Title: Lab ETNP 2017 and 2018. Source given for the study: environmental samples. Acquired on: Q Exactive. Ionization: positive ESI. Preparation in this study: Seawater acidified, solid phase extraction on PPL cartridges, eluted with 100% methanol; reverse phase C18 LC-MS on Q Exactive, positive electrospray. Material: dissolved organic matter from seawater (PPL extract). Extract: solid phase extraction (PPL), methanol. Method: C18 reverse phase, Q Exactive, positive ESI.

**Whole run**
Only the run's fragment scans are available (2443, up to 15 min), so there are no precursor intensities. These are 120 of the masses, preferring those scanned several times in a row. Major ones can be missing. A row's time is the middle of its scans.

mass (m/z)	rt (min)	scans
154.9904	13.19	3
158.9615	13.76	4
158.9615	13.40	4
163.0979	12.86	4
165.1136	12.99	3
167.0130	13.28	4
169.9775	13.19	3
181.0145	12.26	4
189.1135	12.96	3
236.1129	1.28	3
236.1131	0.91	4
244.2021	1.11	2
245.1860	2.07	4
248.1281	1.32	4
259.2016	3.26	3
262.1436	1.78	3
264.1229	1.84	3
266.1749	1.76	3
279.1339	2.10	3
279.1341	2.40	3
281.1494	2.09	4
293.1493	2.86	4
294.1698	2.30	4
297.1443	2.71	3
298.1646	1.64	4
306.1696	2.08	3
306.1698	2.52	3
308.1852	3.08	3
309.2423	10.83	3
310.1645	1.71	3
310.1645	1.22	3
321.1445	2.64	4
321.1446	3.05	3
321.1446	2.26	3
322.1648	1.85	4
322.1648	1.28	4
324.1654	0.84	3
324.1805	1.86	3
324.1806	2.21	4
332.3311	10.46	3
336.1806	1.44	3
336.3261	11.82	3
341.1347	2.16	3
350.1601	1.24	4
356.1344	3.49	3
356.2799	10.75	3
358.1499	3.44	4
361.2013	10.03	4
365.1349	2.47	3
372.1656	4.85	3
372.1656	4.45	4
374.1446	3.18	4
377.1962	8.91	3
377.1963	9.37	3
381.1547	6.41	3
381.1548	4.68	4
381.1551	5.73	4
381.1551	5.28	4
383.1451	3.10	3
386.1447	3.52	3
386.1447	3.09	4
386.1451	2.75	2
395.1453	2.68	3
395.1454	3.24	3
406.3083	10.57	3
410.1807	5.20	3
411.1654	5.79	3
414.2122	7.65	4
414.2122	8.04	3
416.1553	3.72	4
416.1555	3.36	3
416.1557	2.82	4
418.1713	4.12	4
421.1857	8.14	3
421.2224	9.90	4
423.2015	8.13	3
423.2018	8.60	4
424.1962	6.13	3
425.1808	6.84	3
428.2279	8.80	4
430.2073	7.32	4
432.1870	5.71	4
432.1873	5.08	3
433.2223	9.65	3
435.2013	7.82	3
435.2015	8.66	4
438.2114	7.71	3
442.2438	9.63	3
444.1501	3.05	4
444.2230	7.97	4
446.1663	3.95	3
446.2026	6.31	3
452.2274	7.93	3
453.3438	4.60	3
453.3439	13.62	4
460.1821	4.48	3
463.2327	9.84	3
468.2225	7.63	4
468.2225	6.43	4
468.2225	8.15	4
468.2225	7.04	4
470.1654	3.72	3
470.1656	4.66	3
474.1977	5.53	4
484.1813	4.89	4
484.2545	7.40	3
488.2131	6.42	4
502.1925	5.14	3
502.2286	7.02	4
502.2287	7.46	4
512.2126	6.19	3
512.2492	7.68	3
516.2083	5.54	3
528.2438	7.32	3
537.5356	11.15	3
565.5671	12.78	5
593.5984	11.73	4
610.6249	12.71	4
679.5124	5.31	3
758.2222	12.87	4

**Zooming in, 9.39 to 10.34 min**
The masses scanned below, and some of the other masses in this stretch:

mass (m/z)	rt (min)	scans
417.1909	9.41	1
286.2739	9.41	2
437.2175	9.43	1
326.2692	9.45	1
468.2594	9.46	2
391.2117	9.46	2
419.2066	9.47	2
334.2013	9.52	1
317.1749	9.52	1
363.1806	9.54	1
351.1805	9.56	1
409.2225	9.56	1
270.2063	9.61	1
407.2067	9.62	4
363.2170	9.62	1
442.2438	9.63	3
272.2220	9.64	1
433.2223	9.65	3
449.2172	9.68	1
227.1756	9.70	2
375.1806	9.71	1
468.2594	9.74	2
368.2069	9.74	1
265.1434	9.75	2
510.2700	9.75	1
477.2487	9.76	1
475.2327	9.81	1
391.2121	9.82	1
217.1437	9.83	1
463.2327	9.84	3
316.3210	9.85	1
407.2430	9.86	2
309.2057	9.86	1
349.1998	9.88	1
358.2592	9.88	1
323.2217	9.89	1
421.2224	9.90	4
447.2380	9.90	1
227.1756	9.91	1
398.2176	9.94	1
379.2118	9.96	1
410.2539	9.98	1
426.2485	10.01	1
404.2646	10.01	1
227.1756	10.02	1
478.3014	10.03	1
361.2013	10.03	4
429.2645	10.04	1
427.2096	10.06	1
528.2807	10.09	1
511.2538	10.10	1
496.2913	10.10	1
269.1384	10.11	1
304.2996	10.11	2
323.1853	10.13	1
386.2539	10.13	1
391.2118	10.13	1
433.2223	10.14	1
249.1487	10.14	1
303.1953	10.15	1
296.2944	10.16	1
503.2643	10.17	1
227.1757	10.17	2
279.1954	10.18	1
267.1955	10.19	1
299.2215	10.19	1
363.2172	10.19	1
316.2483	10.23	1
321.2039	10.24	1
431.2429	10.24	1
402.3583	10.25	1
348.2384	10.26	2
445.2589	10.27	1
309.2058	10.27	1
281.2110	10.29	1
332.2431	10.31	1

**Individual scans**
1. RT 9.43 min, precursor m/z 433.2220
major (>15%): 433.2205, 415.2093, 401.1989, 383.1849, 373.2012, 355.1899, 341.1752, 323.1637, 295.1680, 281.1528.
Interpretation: Ion formula C24H33O7+; adduct and structure open.
Peak assignments: m/z 433.2205 C24H33O7+ (precursor) | m/z 383.1849 C23H27O5+ | m/z 373.2012 C22H29O5+ (loss of C2H4O2) | m/z 355.1899 C22H27O4+ (loss of C2H6O3) | m/z 341.1752 C21H25O4+ (loss of C3H8O3) | m/z 323.1637 C21H23O3+ | m/z 295.1680 C20H23O2+ (loss of C4H10O5) | m/z 281.1528 C19H21O2+ (loss of C5H12O5)

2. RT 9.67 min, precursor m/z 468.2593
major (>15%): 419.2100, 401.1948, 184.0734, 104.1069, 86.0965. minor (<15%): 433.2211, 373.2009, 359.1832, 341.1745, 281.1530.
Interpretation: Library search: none. No formula scored well. Neutral losses: H2O + NH3 to 433.2211. Low-mass fragments fit 104.1069 C5H14NO+, 86.0965 C5H12N+.

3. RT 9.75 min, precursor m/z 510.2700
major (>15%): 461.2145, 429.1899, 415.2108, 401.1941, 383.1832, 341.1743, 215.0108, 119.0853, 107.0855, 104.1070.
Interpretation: Tentative composition C26H40NO9+. The call may need more than this one scan.
Peak assignments: m/z 429.1899 C24H29O7+ | m/z 415.2108 C24H31O6+ | m/z 119.0853 C9H11+ | m/z 107.0855 C8H11+

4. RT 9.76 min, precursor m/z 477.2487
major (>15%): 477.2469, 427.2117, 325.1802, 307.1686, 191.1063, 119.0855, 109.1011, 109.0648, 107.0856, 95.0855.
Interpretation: Ion C26H37O8+, likely [M+H]+ of C26H36O8; structure open. A better scan would help confirm this.
Peak assignments: m/z 477.2469 C26H37O8+ (precursor) | m/z 427.2117 C25H31O6+ | m/z 325.1802 C21H25O3+ (loss of C5H12O5) | m/z 191.1063 C12H15O2+ | m/z 119.0855 C9H11+ | m/z 109.1011 C8H13+ | m/z 109.0648 C7H9O+ | m/z 107.0856 C8H11+ | m/z 95.0855 C7H11+

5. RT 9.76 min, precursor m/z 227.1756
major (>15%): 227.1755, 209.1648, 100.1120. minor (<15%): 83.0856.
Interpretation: Ion formula C12H23N2O2+; adduct and structure open.
Peak assignments: m/z 227.1755 C12H23N2O2+ (precursor) | m/z 209.1648 C12H21N2O+ (loss of H2O) | m/z 100.1120 C6H14N+ (loss of C6H9NO2) | m/z 83.0856 C6H11+ (loss of C6H12N2O2)

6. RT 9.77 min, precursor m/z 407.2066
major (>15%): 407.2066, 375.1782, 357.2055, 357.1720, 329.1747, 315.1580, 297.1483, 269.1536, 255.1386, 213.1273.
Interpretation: Ion C22H31O7+, likely [M+H]+ of C22H30O7; structure open.
Peak assignments: m/z 407.2066 C22H31O7+ (precursor) | m/z 329.1747 C20H25O4+ (loss of C2H6O3) | m/z 315.1580 C19H23O4+ (loss of C3H8O3) | m/z 297.1483 C19H21O3+ | m/z 269.1536 C18H21O2+ (loss of C4H10O5) | m/z 255.1386 C17H19O2+ (loss of C5H12O5) | m/z 213.1273 C15H17O+ (loss of C7H14O6)

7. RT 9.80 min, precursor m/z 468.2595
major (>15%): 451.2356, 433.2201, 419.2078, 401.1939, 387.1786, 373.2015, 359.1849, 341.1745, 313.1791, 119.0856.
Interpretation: Ion C24H38NO8+, likely [M+NH4]+ of C24H34O8; structure open.
Peak assignments: m/z 419.2078 C23H31O7+ | m/z 387.1786 C22H27O6+ | m/z 373.2015 C22H29O5+ | m/z 359.1849 C21H27O5+ | m/z 341.1745 C21H25O4+ | m/z 119.0856 C9H11+

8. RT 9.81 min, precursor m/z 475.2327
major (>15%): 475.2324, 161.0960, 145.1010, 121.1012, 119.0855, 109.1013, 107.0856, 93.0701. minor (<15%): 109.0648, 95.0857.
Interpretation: Tentative composition C26H35O8+.
Peak assignments: m/z 475.2324 C26H35O8+ (precursor) | m/z 161.0960 C11H13O+ | m/z 145.1010 C11H13+ | m/z 121.1012 C9H13+ | m/z 119.0855 C9H11+ | m/z 109.1013 C8H13+ | m/z 109.0648 C7H9O+ | m/z 107.0856 C8H11+ | m/z 95.0857 C7H11+ | m/z 93.0701 C7H9+

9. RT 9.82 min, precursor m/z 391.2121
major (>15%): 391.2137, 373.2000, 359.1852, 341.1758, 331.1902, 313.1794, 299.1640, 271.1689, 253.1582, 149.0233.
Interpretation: Ion formula C22H31O6+; adduct and structure open.
Peak assignments: m/z 391.2137 C22H31O6+ (precursor) | m/z 373.2000 C22H29O5+ (loss of H2O) | m/z 359.1852 C21H27O5+ (loss of CH4O) | m/z 341.1758 C21H25O4+ | m/z 331.1902 C20H27O4+ (loss of C2H4O2) | m/z 313.1794 C20H25O3+ (loss of C2H6O3) | m/z 299.1640 C19H23O3+ (loss of C3H8O3) | m/z 271.1689 C18H23O2+ (loss of C4H8O4) | m/z 253.1582 C18H21O+ (loss of C4H10O5) | m/z 149.0233 C8H5O3+

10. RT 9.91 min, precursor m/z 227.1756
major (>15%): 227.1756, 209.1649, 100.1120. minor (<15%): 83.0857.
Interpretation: Ion formula C12H23N2O2+; adduct and structure open.
Peak assignments: m/z 227.1756 C12H23N2O2+ (precursor) | m/z 209.1649 C12H21N2O+ (loss of H2O) | m/z 100.1120 C6H14N+ (loss of C6H9NO2) | m/z 83.0857 C6H11+ (loss of C6H12N2O2)

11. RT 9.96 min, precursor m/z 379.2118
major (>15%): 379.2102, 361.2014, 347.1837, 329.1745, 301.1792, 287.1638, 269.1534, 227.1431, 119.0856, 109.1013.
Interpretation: Ion C21H31O6+, likely [M+H]+ of C21H30O6; structure open.
Peak assignments: m/z 379.2102 C21H31O6+ (precursor) | m/z 361.2014 C21H29O5+ (loss of H2O) | m/z 329.1745 C20H25O4+ | m/z 301.1792 C19H25O3+ (loss of C2H6O3) | m/z 287.1638 C18H23O3+ (loss of C3H8O3) | m/z 269.1534 C18H21O2+ | m/z 227.1431 C16H19O+ (loss of C5H12O5) | m/z 119.0856 C9H11+ | m/z 109.1013 C8H13+

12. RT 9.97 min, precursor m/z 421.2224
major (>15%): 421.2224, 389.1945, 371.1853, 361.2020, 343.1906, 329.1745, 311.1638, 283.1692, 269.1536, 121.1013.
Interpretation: Ion formula C23H33O7+; adduct and structure open.
Peak assignments: m/z 421.2224 C23H33O7+ (precursor) | m/z 389.1945 C22H29O6+ (loss of CH4O) | m/z 371.1853 C22H27O5+ | m/z 361.2020 C21H29O5+ (loss of C2H4O2) | m/z 343.1906 C21H27O4+ (loss of C2H6O3) | m/z 329.1745 C20H25O4+ (loss of C3H8O3) | m/z 311.1638 C20H23O3+ | m/z 283.1692 C19H23O2+ (loss of C4H10O5) | m/z 269.1536 C18H21O2+ (loss of C5H12O5) | m/z 121.1013 C9H13+

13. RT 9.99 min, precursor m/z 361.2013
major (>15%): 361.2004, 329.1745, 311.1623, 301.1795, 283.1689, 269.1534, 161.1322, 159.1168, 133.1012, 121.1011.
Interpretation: Elutes with scan 11, and together they fit one molecule, C21H30O6, as [M+H]+ there and [M+H-H2O]+ here. The ion is then C21H29O5+.
Peak assignments: m/z 361.2004 C21H29O5+ (precursor) | m/z 329.1745 C20H25O4+ (loss of CH4O) | m/z 301.1795 C19H25O3+ (loss of C2H4O2) | m/z 283.1689 C19H23O2+ (loss of C2H6O3) | m/z 269.1534 C18H21O2+ (loss of C3H8O3) | m/z 161.1322 C12H17+ | m/z 159.1168 C12H15+ | m/z 133.1012 C10H13+ | m/z 121.1011 C9H13+

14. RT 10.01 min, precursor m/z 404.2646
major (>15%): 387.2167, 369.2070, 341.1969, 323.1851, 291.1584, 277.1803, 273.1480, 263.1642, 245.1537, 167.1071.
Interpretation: Ion C20H38NO7+, likely [M+NH4]+ of C20H34O7; structure open.
Chance of each structure for C20H34O7 [M+NH4]+: 38% Trimethyl 4-hydroxy-4,5-dicarboxy-14-pentadecenoate, C=CCCCCCCCCC(C(=O)OC)C(O)(CCC(=O)OC)C(=O)OC | 62% other
Peak assignments: m/z 341.1969 C18H29O6+ | m/z 323.1851 C18H27O5+ | m/z 291.1584 C17H23O4+ | m/z 277.1803 C17H25O3+ | m/z 273.1480 C17H21O3+ | m/z 167.1071 C10H15O2+

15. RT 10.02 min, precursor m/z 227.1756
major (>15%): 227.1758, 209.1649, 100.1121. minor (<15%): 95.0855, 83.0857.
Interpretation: Ion formula C12H23N2O2+; adduct and structure open.
Peak assignments: m/z 227.1758 C12H23N2O2+ (precursor) | m/z 209.1649 C12H21N2O+ (loss of H2O) | m/z 100.1121 C6H14N+ (loss of C6H9NO2) | m/z 83.0857 C6H11+ (loss of C6H12N2O2)

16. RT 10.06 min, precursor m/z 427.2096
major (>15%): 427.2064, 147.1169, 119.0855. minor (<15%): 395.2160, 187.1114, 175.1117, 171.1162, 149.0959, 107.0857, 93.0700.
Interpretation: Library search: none. Formula candidates: C18H36O9P+, score 0.70; C23H32NaO6+, score 0.09. Top candidate: [M+H]+ of C18H35O9P. Assuming C18H36O9P+: assigned product ions: 187.1114 C13H15O+, 175.1117 C12H15O+, 171.1162 C13H15+, 149.0959 C10H13O+, 147.1169 C11H15+, 119.0855 C9H11+, 107.0857 C8H11+, 93.0700 C7H9+.

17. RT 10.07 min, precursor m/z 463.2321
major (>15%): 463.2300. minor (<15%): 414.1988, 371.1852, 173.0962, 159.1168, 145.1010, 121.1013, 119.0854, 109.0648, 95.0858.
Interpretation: Ion formula C25H35O8+; adduct and structure open. A better scan would help confirm this.
Peak assignments: m/z 463.2300 C25H35O8+ (precursor) | m/z 371.1852 C22H27O5+ (loss of C3H8O3) | m/z 173.0962 C12H13O+ | m/z 159.1168 C12H15+ | m/z 145.1010 C11H13+ | m/z 121.1013 C9H13+ | m/z 119.0854 C9H11+ | m/z 109.0648 C7H9O+ | m/z 95.0858 C7H11+

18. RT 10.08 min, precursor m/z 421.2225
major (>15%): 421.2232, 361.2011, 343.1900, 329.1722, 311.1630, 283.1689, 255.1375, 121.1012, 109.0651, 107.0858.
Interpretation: Ion formula C23H33O7+; adduct and structure open.
Peak assignments: m/z 421.2232 C23H33O7+ (precursor) | m/z 361.2011 C21H29O5+ (loss of C2H4O2) | m/z 343.1900 C21H27O4+ (loss of C2H6O3) | m/z 311.1630 C20H23O3+ | m/z 283.1689 C19H23O2+ (loss of C4H10O5) | m/z 255.1375 C17H19O2+ (loss of C6H14O5) | m/z 121.1012 C9H13+ | m/z 109.0651 C7H9O+ | m/z 107.0858 C8H11+

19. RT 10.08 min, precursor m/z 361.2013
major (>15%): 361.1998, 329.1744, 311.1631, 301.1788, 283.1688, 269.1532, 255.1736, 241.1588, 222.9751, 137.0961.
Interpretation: Elutes with scan 11, and together they fit one molecule, C21H30O6, as [M+H]+ there and [M+H-H2O]+ here. The ion is then C21H29O5+.
Peak assignments: m/z 361.1998 C21H29O5+ (precursor) | m/z 329.1744 C20H25O4+ (loss of CH4O) | m/z 311.1631 C20H23O3+ | m/z 301.1788 C19H25O3+ (loss of C2H4O2) | m/z 283.1688 C19H23O2+ (loss of C2H6O3) | m/z 269.1532 C18H21O2+ (loss of C3H8O3) | m/z 255.1736 C18H23O+ (loss of C3H6O4) | m/z 241.1588 C17H21O+ (loss of C4H8O4) | m/z 137.0961 C9H13O+

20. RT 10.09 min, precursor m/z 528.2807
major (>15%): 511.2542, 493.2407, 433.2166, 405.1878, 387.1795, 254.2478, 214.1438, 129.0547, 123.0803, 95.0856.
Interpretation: Tentative composition C26H42NO10+. Another ion of the same compound would help confirm this.
Peak assignments: m/z 511.2542 C26H39O10+ (loss of NH3) | m/z 254.2478 C16H32NO+ | m/z 214.1438 C11H20NO3+ | m/z 129.0547 C6H9O3+ | m/z 123.0803 C8H11O+ | m/z 95.0856 C7H11+

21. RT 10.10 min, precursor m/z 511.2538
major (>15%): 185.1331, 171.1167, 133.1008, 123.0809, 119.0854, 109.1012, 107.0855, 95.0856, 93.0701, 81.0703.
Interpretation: Tentative composition C26H39O10+.
Peak assignments: m/z 185.1331 C14H17+ | m/z 171.1167 C13H15+ | m/z 133.1008 C10H13+ | m/z 123.0809 C8H11O+ | m/z 119.0854 C9H11+ | m/z 109.1012 C8H13+ | m/z 107.0855 C8H11+ | m/z 95.0856 C7H11+ | m/z 93.0701 C7H9+ | m/z 81.0703 C6H9+

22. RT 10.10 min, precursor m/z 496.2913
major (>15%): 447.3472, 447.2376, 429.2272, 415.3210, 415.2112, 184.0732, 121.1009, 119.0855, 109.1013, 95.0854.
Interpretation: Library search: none. No formula scored well. Low-mass fragments fit 121.1009 C9H13+, 119.0855 C9H11+, 109.1013 C8H13+, 95.0854 C7H11+.

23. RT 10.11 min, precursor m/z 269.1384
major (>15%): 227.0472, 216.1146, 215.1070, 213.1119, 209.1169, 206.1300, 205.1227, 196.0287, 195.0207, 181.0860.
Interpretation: Ion C14H21O5+, likely [M+H]+ of C14H20O5; structure open.
Peak assignments: m/z 216.1146 C14H16O2+• | m/z 215.1070 C14H15O2+ (loss of 3 H2O) | m/z 213.1119 C11H17O4+ (loss of C3H4O) | m/z 209.1169 C12H17O3+ (loss of C2H4O2) | m/z 206.1300 C13H18O2+• | m/z 205.1227 C13H17O2+ (loss of CH2O2 + H2O) | m/z 181.0860 C10H13O3+ (loss of C4H8O2)

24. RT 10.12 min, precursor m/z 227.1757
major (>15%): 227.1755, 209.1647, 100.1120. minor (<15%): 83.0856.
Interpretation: Ion formula C12H23N2O2+; adduct and structure open.
Peak assignments: m/z 227.1755 C12H23N2O2+ (precursor) | m/z 209.1647 C12H21N2O+ (loss of H2O) | m/z 100.1120 C6H14N+ (loss of C6H9NO2) | m/z 83.0856 C6H11+ (loss of C6H12N2O2)

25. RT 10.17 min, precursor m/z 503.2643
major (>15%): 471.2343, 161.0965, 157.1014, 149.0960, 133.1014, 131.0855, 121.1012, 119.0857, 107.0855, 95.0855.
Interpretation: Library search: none. No formula scored well. Low-mass fragments fit 157.1014 C12H13+, 149.0960 C10H13O+, 133.1014 C10H13+, 131.0855 C10H11+, 121.1012 C9H13+, 119.0857 C9H11+, 107.0855 C8H11+, 95.0855 C7H11+.

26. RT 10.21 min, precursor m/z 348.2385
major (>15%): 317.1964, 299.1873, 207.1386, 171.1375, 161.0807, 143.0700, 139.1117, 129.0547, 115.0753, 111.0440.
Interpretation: Ion C17H34NO6+, likely [M+NH4]+ of C17H30O6; structure open. Class: Fatty Acyls.
Peak assignments: m/z 317.1964 C16H29O6+ (loss of CH5N) | m/z 171.1375 C10H19O2+ (loss of C7H15NO4) | m/z 161.0807 C7H13O4+ (loss of C10H21NO2) | m/z 143.0700 C7H11O3+ | m/z 139.1117 C9H15O+ | m/z 129.0547 C6H9O3+ | m/z 115.0753 C6H11O2+ | m/z 111.0440 C6H7O2+

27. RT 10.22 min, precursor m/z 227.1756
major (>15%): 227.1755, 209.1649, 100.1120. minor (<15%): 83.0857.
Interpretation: Ion formula C12H23N2O2+; adduct and structure open.
Peak assignments: m/z 227.1755 C12H23N2O2+ (precursor) | m/z 209.1649 C12H21N2O+ (loss of H2O) | m/z 100.1120 C6H14N+ (loss of C6H9NO2) | m/z 83.0857 C6H11+ (loss of C6H12N2O2)

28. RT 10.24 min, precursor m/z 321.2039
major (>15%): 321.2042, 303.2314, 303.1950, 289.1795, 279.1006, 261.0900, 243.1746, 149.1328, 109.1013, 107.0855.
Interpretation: Ion formula C17H30NaO4+; adduct and structure open. Another ion of the same compound would help confirm this.
Peak assignments: m/z 321.2042 C17H30NaO4+ (precursor) | m/z 243.1746 C17H23O+ | m/z 149.1328 C11H17+ (loss of C6H13NaO4) | m/z 109.1013 C8H13+ | m/z 107.0855 C8H11+

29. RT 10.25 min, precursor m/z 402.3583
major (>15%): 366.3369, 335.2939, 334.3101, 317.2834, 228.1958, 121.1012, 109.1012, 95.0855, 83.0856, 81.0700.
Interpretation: Tentative composition C23H48NO4+.
Peak assignments: m/z 366.3369 C23H44NO2+ (loss of 2 H2O) | m/z 335.2939 C22H39O2+ | m/z 334.3101 C22H40NO+ | m/z 317.2834 C22H37O+ | m/z 228.1958 C13H26NO2+ (loss of C10H22O2) | m/z 121.1012 C9H13+ | m/z 109.1012 C8H13+ | m/z 95.0855 C7H11+ | m/z 83.0856 C6H11+ | m/z 81.0700 C6H9+

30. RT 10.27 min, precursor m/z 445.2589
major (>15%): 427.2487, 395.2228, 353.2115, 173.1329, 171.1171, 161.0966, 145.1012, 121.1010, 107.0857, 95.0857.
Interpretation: Ion formula C26H37O6+; adduct and structure open.
Peak assignments: m/z 427.2487 C26H35O5+ (loss of H2O) | m/z 395.2228 C25H31O4+ | m/z 353.2115 C23H29O3+ (loss of C3H8O3) | m/z 173.1329 C13H17+ | m/z 171.1171 C13H15+ | m/z 161.0966 C11H13O+ | m/z 145.1012 C11H13+ | m/z 121.1010 C9H13+ | m/z 107.0857 C8H11+ | m/z 95.0857 C7H11+

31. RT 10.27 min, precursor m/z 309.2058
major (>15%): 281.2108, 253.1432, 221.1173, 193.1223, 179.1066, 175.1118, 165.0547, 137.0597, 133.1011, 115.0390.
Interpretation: Ion formula C18H29O4+; adduct and structure open.
Peak assignments: m/z 281.2108 C17H29O3+ (loss of CO) | m/z 253.1432 C14H21O4+ (loss of C4H8) | m/z 221.1173 C13H17O3+ (loss of C5H12O) | m/z 193.1223 C12H17O2+ (loss of C6H12O2) | m/z 179.1066 C11H15O2+ (loss of C7H14O2) | m/z 175.1118 C12H15O+ (loss of C6H14O3) | m/z 165.0547 C9H9O3+ (loss of C9H20O) | m/z 137.0597 C8H9O2+ (loss of C10H20O2) | m/z 133.1011 C10H13+ (loss of C8H16O4) | m/z 115.0390 C5H7O3+ (loss of C13H22O)

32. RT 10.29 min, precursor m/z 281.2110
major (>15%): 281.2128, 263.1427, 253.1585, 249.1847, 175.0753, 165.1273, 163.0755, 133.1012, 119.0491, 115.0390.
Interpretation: Tentative composition C17H29O3+.
Peak assignments: m/z 281.2128 C17H29O3+ (precursor) | m/z 249.1847 C16H25O2+ (loss of CH4O) | m/z 165.1273 C11H17O+ (loss of C6H12O2) | m/z 133.1012 C10H13+ (loss of C7H16O3) | m/z 119.0491 C8H7O+ | m/z 115.0390 C5H7O3+ (loss of C12H22)

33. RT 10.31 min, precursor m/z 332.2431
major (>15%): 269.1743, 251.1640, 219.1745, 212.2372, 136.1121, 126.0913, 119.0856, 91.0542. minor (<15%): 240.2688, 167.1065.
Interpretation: Ion formula C17H34NO5+; adduct and structure open.
Peak assignments: m/z 269.1743 C15H25O4+ | m/z 251.1640 C15H23O3+ | m/z 219.1745 C15H23O+ | m/z 212.2372 C14H30N+ (loss of C3H4O5) | m/z 167.1065 C10H15O2+ | m/z 119.0856 C9H11+ | m/z 91.0542 C7H7+

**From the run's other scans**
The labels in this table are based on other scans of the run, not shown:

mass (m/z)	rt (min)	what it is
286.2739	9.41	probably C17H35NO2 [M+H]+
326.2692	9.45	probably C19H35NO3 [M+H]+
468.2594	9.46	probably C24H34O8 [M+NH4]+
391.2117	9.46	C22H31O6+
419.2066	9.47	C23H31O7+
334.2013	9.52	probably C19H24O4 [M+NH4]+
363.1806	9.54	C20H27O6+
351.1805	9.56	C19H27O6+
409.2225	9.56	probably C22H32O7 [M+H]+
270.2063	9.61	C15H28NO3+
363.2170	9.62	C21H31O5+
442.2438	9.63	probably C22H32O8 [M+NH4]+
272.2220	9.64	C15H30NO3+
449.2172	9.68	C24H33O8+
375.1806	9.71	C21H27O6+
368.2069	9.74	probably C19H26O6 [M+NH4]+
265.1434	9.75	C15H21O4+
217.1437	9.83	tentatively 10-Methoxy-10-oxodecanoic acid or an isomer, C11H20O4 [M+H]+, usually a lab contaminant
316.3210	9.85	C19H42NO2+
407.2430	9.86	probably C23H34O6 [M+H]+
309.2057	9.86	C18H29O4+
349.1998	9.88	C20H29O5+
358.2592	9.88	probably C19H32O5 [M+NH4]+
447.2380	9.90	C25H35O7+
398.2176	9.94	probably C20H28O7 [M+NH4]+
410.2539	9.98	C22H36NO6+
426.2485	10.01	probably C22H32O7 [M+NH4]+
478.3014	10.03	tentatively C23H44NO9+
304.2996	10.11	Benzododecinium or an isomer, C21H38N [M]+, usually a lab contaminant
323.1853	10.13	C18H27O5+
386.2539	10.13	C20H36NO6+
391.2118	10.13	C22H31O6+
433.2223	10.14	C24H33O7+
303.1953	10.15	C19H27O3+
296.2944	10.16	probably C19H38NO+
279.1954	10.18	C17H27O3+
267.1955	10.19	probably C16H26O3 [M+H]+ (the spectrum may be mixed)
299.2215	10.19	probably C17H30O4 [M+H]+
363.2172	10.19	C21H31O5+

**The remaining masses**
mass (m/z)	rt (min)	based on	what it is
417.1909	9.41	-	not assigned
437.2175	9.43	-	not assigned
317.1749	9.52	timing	probably [M+H]+ of the molecule that gives 334.2013 (C19H24O4)
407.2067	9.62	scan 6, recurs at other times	probably C22H30O7 [M+H]+ (perhaps background, or a peak's tail)
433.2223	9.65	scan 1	C24H33O7+
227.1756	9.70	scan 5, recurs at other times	C12H23N2O2+ (perhaps background, or a peak's tail)
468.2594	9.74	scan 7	probably C24H34O8 [M+NH4]+
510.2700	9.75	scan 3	tentatively C26H40NO9+
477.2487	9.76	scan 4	probably C26H36O8 [M+H]+
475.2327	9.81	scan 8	tentatively C26H35O8+
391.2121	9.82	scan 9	C22H31O6+
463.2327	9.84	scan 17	probably C25H35O8+
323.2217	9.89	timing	probably [M+H-H2O]+ of the molecule that gives 358.2592 (C19H32O5)
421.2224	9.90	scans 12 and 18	C23H33O7+
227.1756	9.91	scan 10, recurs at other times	C12H23N2O2+ (perhaps background, or a peak's tail)
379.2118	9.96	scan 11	probably C21H30O6 [M+H]+
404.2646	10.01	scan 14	probably C20H34O7 [M+NH4]+
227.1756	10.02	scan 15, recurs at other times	C12H23N2O2+ (perhaps background, or a peak's tail)
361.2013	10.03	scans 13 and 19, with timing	probably [M+H-H2O]+ of the molecule that gives 379.2118 (C21H30O6)
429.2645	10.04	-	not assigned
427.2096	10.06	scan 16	not assigned
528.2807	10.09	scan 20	tentatively C26H42NO10+
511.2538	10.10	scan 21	tentatively C26H39O10+
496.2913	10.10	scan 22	not assigned
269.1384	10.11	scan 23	probably C14H20O5 [M+H]+
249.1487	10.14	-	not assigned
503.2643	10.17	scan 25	not assigned
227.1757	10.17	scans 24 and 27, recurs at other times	C12H23N2O2+ (perhaps background, or a peak's tail)
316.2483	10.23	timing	probably [M+NH4]+ of the molecule that gives 299.2215 (C17H30O4)
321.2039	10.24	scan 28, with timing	probably [M+Na]+ of the molecule that gives 299.2215 (C17H30O4)
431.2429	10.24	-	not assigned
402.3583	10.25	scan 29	tentatively C23H48NO4+
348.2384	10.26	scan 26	probably C17H30O6 [M+NH4]+
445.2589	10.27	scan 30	C26H37O6+
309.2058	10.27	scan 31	C18H29O4+
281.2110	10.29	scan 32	tentatively C17H29O3+
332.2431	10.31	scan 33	C17H34NO5+

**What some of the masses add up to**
- At 9.52 min, 2 masses probably come from one molecule, C19H24O4: 334.2013 [M+NH4]+ and 317.1749 [M+H]+.
- At 9.88 min, 2 masses probably come from one molecule, C19H32O5: 358.2592 [M+NH4]+ and 323.2217 [M+H-H2O]+.
- At 9.96 min, 2 masses probably come from one molecule, C21H30O6: 379.2118 [M+H]+ and 361.2013 [M+H-H2O]+.
- At 10.19 min, 3 masses probably come from one molecule, C17H30O4: 299.2215 [M+H]+, 321.2039 [M+Na]+ and 316.2483 [M+NH4]+.